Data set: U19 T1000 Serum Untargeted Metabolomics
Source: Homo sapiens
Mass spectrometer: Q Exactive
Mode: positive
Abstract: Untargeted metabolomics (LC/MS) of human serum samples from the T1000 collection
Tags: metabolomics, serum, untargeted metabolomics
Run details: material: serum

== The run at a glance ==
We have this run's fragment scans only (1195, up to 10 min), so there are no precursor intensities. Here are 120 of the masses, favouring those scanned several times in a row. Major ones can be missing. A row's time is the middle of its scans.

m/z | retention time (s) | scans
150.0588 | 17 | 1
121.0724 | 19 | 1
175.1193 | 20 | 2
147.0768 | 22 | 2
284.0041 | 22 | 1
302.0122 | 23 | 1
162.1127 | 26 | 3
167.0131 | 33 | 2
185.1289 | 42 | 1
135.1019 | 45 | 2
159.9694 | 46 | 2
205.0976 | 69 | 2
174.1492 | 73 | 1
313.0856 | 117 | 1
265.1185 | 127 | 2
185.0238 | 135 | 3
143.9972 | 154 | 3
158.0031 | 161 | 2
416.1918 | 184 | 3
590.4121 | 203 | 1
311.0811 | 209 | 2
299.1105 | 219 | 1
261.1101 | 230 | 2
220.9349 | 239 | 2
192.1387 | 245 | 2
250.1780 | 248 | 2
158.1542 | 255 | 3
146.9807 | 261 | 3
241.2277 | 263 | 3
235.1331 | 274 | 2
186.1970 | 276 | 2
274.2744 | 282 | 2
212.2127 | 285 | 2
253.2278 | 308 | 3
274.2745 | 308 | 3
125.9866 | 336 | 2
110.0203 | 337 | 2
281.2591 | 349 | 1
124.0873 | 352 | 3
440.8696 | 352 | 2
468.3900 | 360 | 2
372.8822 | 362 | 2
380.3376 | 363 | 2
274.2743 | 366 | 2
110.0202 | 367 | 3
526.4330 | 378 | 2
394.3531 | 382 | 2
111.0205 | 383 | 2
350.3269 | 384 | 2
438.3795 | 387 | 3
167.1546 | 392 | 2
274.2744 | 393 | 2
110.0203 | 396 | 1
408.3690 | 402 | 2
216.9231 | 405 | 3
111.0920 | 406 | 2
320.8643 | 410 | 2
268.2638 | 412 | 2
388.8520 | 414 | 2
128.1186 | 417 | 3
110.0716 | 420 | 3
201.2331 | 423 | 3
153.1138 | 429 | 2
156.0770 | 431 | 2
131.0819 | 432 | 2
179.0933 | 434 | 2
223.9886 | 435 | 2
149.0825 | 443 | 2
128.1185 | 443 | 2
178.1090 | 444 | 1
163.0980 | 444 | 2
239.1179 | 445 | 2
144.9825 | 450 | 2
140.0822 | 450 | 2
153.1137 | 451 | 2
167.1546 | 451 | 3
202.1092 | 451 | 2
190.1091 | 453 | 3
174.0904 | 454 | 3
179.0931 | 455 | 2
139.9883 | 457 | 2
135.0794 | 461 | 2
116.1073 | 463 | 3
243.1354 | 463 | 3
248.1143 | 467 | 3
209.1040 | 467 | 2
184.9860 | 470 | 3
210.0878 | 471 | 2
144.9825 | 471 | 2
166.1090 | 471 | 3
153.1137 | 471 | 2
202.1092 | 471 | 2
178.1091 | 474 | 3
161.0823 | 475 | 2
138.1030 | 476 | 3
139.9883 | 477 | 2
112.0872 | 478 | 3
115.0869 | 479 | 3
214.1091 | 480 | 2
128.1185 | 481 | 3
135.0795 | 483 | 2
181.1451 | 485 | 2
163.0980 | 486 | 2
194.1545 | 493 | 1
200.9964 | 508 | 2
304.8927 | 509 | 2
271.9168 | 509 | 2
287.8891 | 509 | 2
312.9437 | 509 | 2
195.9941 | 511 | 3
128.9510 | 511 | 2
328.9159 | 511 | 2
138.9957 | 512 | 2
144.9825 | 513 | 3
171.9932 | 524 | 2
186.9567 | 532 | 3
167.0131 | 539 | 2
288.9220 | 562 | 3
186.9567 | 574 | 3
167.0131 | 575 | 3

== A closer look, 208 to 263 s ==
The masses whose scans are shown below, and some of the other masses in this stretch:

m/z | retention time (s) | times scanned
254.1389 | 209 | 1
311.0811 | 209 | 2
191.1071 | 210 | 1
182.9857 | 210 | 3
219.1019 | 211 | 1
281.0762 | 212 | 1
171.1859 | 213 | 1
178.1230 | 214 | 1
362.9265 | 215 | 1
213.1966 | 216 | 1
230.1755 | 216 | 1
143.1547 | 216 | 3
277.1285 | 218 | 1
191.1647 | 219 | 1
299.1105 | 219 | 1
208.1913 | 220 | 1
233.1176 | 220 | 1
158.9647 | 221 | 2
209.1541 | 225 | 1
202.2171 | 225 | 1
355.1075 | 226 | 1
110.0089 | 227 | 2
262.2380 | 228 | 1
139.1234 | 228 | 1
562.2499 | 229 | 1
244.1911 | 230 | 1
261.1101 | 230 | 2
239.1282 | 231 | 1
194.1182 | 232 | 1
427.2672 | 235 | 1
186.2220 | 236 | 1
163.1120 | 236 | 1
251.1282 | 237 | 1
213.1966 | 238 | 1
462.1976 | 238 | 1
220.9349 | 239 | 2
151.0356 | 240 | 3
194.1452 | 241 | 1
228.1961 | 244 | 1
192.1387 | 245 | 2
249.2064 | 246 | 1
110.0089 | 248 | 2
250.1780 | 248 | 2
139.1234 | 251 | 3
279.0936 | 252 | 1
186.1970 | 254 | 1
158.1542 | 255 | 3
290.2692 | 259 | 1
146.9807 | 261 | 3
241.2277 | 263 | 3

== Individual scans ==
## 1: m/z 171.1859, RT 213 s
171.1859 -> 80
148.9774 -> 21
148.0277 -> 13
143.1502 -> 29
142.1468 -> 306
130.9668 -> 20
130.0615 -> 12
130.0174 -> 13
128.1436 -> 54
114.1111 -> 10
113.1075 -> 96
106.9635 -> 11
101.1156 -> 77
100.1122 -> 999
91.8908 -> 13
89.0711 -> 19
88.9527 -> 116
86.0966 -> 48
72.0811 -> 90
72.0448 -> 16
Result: C10H23N2+; most likely C10H22N2 as [M+H]+. No structure assigned.
Peak assignments:
- 72.0811 = C4H10N+ (loss of C6H13N)
- 86.0966 = C5H12N+ (loss of C5H11N)
- 100.1122 = C6H14N+ (loss of C4H9N)
- 113.1075 = C6H13N2+ (loss of C4H10)
- 128.1436 = C8H18N+ (loss of C2H5N)
- 171.1859 = C10H23N2+ (precursor)
Structure candidates for C10H22N2 [M+H]+, most likely first:
- N,N,N',N'-tetraethylethene-1,2-diamine, CCN(C=CN(CC)CC)CC (0.17)
- other (0.83)

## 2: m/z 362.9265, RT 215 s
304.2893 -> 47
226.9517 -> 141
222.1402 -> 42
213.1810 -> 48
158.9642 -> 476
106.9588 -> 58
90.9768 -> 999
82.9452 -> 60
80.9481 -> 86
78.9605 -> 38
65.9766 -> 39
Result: Likely salt cluster ion.

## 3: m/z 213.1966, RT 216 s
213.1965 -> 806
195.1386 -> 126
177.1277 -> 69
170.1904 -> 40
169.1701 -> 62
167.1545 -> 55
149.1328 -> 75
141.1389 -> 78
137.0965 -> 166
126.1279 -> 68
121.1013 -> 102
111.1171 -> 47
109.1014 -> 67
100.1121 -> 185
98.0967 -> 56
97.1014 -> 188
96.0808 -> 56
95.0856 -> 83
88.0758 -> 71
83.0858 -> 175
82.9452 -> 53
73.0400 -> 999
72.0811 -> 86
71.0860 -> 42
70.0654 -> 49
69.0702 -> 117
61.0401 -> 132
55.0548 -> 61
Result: C12H25N2O+; most likely C12H24N2O as [M+H]+. No structure assigned.
Peak assignments:
- 55.0548 = C4H7+ (loss of C8H18N2O)
- 69.0702 = C5H9+ (loss of C7H16N2O)
- 70.0654 = C4H8N+ (loss of C8H17NO)
- 71.0860 = C5H11+ (loss of C7H14N2O)
- 72.0811 = C4H10N+ (loss of C8H15NO)
- 73.0400 = C2H5N2O+ (loss of C10H20)
- 83.0858 = C6H11+ (loss of C6H14N2O)
- 88.0758 = C4H10NO+ (loss of C8H15N)
- 95.0856 = C7H11+ (loss of C5H14N2O)
- 96.0808 = C6H10N+ (loss of C6H15NO)
- 97.1014 = C7H13+ (loss of C5H12N2O)
- 98.0967 = C6H12N+ (loss of C6H13NO)
- 100.1121 = C6H14N+ (loss of C6H11NO)
- 109.1014 = C8H13+ (loss of C4H12N2O)
- 111.1171 = C8H15+ (loss of C4H10N2O)
- 121.1013 = C9H13+
- 126.1279 = C8H16N+ (loss of C4H9NO)
- 141.1389 = C8H17N2+ (loss of C4H8O)
- 149.1328 = C11H17+
- 167.1545 = C10H19N2+ (loss of C2H6O)
- 169.1701 = C10H21N2+ (loss of C2H4O)
- 170.1904 = C11H24N+ (loss of HNCO)
- 213.1965 = C12H25N2O+ (precursor)

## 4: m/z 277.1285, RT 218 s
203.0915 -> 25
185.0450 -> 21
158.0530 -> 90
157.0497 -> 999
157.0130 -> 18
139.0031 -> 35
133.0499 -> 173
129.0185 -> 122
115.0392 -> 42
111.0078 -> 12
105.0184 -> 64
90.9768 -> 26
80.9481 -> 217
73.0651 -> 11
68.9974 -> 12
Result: [M+H]+ of Triethyl citrate (C12H20O7); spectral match. CCOC(=O)CC(O)(CC(=O)OCC)C(=O)OCC.
Peak assignments:
- 68.9974 = C3HO2+
- 105.0184 = C3H5O4+ (loss of C9H16O3)
- 111.0078 = C5H3O3+
- 115.0392 = C5H7O3+ (loss of C7H14O4)
- 129.0185 = C5H5O4+ (loss of C7H16O3)
- 133.0499 = C5H9O4+ (loss of C7H12O3)
- 157.0497 = C7H9O4+ (loss of C5H12O3)
- 203.0915 = C9H15O5+ (loss of C3H6O2)

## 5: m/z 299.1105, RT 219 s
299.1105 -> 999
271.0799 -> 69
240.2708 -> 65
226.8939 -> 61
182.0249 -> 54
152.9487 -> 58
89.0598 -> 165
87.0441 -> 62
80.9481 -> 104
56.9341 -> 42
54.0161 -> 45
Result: Appears at about the same time as scan 4, and the two masses fit one molecule, C12H20O7, as [M+H]+ there and [M+Na]+ here. [M+Na]+ of C12H20O7; best candidate, uncertain: Triethyl citrate, CCOC(=O)CC(O)(CC(=O)OCC)C(=O)OCC.

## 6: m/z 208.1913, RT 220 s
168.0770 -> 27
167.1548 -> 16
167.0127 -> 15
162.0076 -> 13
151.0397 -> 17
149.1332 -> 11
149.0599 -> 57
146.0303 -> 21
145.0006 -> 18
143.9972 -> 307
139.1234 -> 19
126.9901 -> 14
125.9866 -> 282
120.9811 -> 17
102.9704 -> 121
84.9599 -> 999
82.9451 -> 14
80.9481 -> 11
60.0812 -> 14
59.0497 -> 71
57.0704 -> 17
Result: Best ion formula, uncertain: C10H26NO3+. This scan alone may not settle the call. Some main peaks are unassigned, so the spectrum may be mixed.

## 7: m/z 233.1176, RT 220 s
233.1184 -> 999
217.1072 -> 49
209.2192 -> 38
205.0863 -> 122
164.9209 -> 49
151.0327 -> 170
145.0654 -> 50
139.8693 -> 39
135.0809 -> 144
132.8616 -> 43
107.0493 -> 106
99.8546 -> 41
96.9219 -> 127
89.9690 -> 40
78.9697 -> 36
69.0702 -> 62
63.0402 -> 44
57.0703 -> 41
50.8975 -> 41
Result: Best ion formula, uncertain: C14H17O3+.

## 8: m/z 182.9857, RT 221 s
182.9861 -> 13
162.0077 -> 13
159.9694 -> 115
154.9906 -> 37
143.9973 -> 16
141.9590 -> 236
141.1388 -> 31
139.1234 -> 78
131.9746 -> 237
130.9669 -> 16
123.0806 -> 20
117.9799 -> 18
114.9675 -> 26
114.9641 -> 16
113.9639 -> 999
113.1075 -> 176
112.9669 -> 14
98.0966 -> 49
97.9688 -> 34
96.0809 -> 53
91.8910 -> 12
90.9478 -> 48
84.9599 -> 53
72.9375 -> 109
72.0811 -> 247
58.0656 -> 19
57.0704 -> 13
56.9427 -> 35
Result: Likely inorganic or metal-containing ion.

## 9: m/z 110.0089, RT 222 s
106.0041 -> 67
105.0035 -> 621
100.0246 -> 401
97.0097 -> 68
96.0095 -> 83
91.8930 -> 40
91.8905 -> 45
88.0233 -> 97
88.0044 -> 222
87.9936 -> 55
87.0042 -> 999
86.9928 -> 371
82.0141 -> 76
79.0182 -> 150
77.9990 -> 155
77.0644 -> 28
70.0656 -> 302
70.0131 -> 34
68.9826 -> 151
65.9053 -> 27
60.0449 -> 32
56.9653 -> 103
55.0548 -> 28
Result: Likely magnesium adduct ion: MgC3H4NO2+.

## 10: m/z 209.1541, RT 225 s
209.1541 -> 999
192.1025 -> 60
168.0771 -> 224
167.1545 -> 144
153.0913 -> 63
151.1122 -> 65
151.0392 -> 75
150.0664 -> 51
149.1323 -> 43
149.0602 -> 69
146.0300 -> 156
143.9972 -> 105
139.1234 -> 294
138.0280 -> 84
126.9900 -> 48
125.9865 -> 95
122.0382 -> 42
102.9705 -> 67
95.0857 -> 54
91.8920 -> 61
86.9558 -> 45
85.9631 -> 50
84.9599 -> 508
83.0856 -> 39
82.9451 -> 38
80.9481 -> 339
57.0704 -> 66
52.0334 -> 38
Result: Best ion formula, uncertain: C13H21O2+. This scan alone may not settle the call. Some main peaks are unassigned, so the spectrum may be mixed.

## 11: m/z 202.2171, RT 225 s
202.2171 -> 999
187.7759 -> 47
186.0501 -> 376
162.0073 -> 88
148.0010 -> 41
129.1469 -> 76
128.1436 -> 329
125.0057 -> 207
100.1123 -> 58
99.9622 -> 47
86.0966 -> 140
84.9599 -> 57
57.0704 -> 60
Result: C12H28NO+; most likely C12H27NO as [M+H]+. No structure assigned.

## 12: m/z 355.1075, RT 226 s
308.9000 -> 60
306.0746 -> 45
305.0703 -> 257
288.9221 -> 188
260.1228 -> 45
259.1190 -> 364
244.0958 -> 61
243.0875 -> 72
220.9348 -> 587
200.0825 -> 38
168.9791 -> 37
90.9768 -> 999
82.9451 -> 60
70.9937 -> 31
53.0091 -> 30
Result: Composition C14H19N4O5S+; not identified further. This scan alone may not settle the call. Some main peaks are unassigned, so the spectrum may be mixed.

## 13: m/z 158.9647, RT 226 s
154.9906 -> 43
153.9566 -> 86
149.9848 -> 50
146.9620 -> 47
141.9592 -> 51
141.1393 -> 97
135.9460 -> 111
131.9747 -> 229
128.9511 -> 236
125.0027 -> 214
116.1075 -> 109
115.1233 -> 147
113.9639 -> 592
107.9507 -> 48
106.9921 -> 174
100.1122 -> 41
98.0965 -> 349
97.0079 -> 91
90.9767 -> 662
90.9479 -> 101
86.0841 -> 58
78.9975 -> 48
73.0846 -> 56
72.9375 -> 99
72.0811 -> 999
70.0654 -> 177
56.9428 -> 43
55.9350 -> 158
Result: Likely salt cluster ion. This scan alone may not settle the call.

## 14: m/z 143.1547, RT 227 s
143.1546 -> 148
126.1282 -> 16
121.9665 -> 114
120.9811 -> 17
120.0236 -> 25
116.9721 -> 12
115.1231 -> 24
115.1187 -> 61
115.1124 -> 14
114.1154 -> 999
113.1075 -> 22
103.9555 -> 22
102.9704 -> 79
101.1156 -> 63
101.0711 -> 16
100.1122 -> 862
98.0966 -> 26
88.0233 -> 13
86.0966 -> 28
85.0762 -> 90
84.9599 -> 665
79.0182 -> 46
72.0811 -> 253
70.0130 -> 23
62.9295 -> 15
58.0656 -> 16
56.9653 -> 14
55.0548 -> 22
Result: C8H19N2+; most likely C8H18N2 as [M+H]+. No structure assigned.
Peak assignments:
- 72.0811 = C4H10N+ (loss of C4H9N)
- 85.0762 = C4H9N2+ (loss of C4H10)
- 100.1122 = C6H14N+ (loss of C2H5N)
- 143.1546 = C8H19N2+ (precursor)

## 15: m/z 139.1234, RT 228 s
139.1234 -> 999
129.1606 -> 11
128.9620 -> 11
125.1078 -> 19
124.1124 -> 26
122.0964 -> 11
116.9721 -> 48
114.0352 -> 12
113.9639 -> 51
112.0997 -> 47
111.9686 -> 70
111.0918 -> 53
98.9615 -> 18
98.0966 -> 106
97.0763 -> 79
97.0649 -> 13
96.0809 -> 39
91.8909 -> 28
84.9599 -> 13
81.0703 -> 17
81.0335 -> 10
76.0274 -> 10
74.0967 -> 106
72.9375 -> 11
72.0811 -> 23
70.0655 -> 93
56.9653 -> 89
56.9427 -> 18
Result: Best ion formula, uncertain: C8H15N2+. This spectrum alone may not be enough to confirm it.
Peak assignments:
- 70.0655 = C4H8N+ (loss of C4H7N)
- 72.0811 = C4H10N+ (loss of C4H5N)
- 74.0967 = C4H12N+ (loss of C4H3N)
- 81.0703 = C6H9+ (loss of C2H6N2)
- 96.0809 = C6H10N+ (loss of C2H5N)
- 97.0763 = C5H9N2+ (loss of C3H6)
- 98.0966 = C6H12N+ (loss of C2H3N)
- 111.0918 = C6H11N2+ (loss of C2H4)
- 122.0964 = C8H12N+ (loss of NH3)
- 125.1078 = C7H13N2+ (loss of CH2)
- 139.1234 = C8H15N2+ (precursor)

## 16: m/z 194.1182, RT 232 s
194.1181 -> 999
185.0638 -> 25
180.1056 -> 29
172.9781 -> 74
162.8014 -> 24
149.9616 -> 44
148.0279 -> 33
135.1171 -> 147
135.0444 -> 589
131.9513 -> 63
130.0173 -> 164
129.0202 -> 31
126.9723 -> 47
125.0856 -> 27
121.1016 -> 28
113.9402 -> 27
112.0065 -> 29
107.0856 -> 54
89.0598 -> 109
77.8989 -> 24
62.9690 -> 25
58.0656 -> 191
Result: Best ion formula, uncertain: C11H16NO2+.
Peak assignments:
- 58.0656 = C3H8N+ (loss of C8H8O2)
- 107.0856 = C8H11+ (loss of C3H5NO2)
- 121.1016 = C9H13+ (loss of C2H3NO2)
- 135.0444 = C8H7O2+ (loss of C3H9N)
- 135.1171 = C10H15+ (loss of CHNO2)
- 194.1181 = C11H16NO2+ (precursor)
Structure candidates, most likely first:
- (3-carboxyphenyl)methyl-trimethylazanium, C[N+](C)(C)Cc1cccc(C(=O)O)c1 as [M]+ (0.34)
- (4-carboxyphenyl)methyl-trimethylazanium, C[N+](C)(C)Cc1ccc(C(=O)O)cc1 as [M]+ (0.12)
- 1,3-Benzodioxolylbutanamine, CCC(N)Cc1ccc2c(c1)OCO2 as [M+H]+ (0.05)
- other (0.49)

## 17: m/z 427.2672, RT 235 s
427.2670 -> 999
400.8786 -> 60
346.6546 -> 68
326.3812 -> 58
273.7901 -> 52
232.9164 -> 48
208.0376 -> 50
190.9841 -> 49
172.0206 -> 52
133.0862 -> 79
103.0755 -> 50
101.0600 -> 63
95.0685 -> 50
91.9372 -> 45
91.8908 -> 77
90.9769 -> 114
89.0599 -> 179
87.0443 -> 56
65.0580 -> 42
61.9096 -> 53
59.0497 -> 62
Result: By mass alone: 133.0862 C6H13O3+, 103.0755 C5H11O2+, 101.0600 C5H9O2+, 89.0599 C4H9O2+, 87.0443 C4H7O2+, 59.0497 C3H7O+. Possible markers: 133.0862 (polyethylene glycol unit), 89.0599 (polyethylene glycol unit). No confident formula. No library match.

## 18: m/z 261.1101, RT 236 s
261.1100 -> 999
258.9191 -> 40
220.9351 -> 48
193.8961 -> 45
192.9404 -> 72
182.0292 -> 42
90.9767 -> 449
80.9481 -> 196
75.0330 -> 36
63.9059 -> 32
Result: Composition C13H18NaO4+; not identified further. Another ion of the same compound would help confirm this.

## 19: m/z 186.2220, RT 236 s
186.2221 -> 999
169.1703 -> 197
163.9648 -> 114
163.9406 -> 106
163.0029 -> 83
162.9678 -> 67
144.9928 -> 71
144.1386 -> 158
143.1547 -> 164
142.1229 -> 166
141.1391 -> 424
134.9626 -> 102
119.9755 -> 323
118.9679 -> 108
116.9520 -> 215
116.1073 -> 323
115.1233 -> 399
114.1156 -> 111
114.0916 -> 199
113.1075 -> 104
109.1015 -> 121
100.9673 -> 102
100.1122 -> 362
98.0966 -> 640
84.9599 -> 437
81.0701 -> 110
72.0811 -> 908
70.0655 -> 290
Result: Best ion formula, uncertain: C12H28N+. Some main peaks are unassigned, so the spectrum may be mixed.

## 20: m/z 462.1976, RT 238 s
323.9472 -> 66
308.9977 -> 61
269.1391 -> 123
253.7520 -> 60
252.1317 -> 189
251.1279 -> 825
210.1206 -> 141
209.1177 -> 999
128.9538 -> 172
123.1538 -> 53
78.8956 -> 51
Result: Best ion formula, uncertain: C20H32NO11+. This scan alone may not settle the call.
Peak assignments:
- 209.1177 = C12H17O3+
- 251.1279 = C14H19O4+
- 269.1391 = C14H21O5+ (loss of C6H11NO6)

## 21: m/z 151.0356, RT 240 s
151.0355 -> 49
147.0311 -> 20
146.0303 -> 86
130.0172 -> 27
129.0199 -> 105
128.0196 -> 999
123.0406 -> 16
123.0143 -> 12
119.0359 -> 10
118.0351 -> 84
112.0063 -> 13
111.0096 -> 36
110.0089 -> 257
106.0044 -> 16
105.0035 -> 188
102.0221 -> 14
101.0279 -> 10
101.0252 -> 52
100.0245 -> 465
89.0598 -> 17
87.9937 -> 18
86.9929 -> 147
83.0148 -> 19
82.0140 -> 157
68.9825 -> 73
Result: Likely magnesium adduct ion: MgC5H7N2O2+.

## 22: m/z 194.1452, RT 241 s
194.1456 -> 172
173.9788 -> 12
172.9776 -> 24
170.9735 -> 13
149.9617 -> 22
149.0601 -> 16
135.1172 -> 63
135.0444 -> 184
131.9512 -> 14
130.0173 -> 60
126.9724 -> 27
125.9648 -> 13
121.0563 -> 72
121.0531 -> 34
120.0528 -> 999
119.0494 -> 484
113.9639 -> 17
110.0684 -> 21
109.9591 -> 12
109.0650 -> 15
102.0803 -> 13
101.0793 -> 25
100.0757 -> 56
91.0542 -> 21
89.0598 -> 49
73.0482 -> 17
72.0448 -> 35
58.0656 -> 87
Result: Best ion formula, uncertain: C12H18NO+. What was isolated is the M+2 isotope of that ion.

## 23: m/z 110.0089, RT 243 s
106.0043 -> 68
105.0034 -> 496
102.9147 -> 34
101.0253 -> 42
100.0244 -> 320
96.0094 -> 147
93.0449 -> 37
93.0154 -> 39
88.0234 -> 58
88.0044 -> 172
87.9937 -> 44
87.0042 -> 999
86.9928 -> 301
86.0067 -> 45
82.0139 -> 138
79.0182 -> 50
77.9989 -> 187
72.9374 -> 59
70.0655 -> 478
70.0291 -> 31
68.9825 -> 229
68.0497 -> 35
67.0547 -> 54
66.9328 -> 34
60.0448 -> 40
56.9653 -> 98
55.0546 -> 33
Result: Likely magnesium adduct ion: MgC3H4NO2+.

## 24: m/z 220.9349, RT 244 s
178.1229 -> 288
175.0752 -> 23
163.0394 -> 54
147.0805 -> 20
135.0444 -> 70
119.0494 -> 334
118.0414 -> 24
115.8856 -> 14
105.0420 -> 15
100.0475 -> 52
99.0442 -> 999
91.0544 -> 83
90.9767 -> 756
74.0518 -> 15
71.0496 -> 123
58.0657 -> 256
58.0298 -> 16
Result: Likely inorganic or metal-containing ion. This scan alone may not settle the call.

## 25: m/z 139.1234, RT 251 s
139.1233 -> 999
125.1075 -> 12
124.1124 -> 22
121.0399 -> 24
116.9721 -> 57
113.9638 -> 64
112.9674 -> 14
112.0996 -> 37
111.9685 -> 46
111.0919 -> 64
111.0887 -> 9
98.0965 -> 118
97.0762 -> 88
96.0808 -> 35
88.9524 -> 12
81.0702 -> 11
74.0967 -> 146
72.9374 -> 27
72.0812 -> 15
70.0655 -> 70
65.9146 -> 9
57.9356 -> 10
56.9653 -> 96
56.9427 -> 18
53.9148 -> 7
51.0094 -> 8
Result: Best ion formula, uncertain: C8H15N2+. This scan alone may not settle the call.
Peak assignments:
- 70.0655 = C4H8N+ (loss of C4H7N)
- 72.0812 = C4H10N+ (loss of C4H5N)
- 74.0967 = C4H12N+ (loss of C4H3N)
- 81.0702 = C6H9+ (loss of C2H6N2)
- 96.0808 = C6H10N+ (loss of C2H5N)
- 97.0762 = C5H9N2+ (loss of C3H6)
- 98.0965 = C6H12N+ (loss of C2H3N)
- 111.0919 = C6H11N2+ (loss of C2H4)
- 125.1075 = C7H13N2+ (loss of CH2)
- 139.1233 = C8H15N2+ (precursor)

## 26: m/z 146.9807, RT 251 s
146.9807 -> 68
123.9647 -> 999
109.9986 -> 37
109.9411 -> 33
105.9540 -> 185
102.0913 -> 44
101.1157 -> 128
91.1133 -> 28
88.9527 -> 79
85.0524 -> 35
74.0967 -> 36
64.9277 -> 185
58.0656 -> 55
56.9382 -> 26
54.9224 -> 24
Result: Likely inorganic or metal-containing ion.

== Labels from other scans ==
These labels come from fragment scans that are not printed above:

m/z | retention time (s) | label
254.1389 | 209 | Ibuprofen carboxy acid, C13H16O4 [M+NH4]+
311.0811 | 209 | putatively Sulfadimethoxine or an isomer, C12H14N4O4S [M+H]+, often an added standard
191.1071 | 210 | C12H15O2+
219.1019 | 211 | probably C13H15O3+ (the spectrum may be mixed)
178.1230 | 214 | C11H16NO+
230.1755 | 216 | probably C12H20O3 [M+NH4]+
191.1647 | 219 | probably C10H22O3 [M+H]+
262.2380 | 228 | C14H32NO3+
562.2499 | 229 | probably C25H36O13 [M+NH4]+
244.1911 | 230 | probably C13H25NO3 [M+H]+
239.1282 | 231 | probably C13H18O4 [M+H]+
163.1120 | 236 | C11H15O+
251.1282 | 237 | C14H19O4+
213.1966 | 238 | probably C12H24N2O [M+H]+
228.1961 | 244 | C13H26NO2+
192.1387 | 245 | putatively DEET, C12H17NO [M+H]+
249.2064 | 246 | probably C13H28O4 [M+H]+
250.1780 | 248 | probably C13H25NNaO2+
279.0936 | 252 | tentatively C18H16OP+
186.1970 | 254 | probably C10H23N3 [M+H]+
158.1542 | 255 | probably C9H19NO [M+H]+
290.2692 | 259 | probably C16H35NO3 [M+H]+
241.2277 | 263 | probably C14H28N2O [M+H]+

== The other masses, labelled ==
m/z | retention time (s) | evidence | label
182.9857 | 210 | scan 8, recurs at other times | probably an inorganic or metal-containing ion (perhaps background, or a peak's tail)
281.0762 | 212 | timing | probably [M+2Na-H]+ of the molecule that gives 254.1389 (Ibuprofen carboxy acid)
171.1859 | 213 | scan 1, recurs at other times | probably C10H22N2 [M+H]+ (perhaps background, or a peak's tail)
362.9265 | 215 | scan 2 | probably a salt cluster ion
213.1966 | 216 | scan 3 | probably C12H24N2O [M+H]+
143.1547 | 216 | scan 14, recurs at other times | probably C8H18N2 [M+H]+ (perhaps background, or a peak's tail)
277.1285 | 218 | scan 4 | putatively Triethyl citrate, C12H20O7 [M+H]+, usually a lab contaminant
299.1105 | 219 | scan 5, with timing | probably [M+Na]+ of the molecule that gives 277.1285 (putatively Triethyl citrate), usually a lab contaminant
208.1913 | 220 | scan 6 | tentatively C10H26NO3+ (the spectrum may be mixed)
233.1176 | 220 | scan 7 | tentatively C14H17O3+
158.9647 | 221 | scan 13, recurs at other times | probably a salt cluster ion (perhaps background, or a peak's tail)
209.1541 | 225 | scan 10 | tentatively C13H21O2+ (the spectrum may be mixed)
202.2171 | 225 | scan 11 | probably C12H27NO [M+H]+
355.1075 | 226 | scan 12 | probably C14H19N4O5S+ (the spectrum may be mixed)
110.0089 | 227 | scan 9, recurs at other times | probably a magnesium adduct ion (perhaps background, or a peak's tail)
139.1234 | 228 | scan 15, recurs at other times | tentatively C8H15N2+ (perhaps background, or a peak's tail)
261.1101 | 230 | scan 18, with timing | probably [M+Na]+ of the molecule that gives 239.1282 (C13H18O4)
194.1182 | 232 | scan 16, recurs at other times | tentatively C11H16NO2+ (perhaps background, or a peak's tail)
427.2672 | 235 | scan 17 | unlabelled
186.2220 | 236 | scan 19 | tentatively C12H28N+ (the spectrum may be mixed)
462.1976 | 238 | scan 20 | tentatively C20H32NO11+
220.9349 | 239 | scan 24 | probably an inorganic or metal-containing ion
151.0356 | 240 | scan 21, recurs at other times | probably a magnesium adduct ion (perhaps background, or a peak's tail)
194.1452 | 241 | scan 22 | perhaps an isotope peak of C12H18NO+
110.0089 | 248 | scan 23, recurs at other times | probably a magnesium adduct ion (perhaps background, or a peak's tail)
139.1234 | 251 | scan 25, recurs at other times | tentatively C8H15N2+ (perhaps background, or a peak's tail)
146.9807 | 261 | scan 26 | probably an inorganic or metal-containing ion

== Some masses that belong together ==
- At 209 s, 2 masses probably come from one molecule, Ibuprofen carboxy acid (C13H16O4): 254.1389 [M+NH4]+ and 281.0762 [M+2Na-H]+.
- At 218 s, 2 masses probably come from one molecule, putatively Triethyl citrate (C12H20O7), usually a lab contaminant: 277.1285 [M+H]+ and 299.1105 [M+Na]+.
- At 231 s, 2 masses probably come from one molecule, C13H18O4: 239.1282 [M+H]+ and 261.1101 [M+Na]+.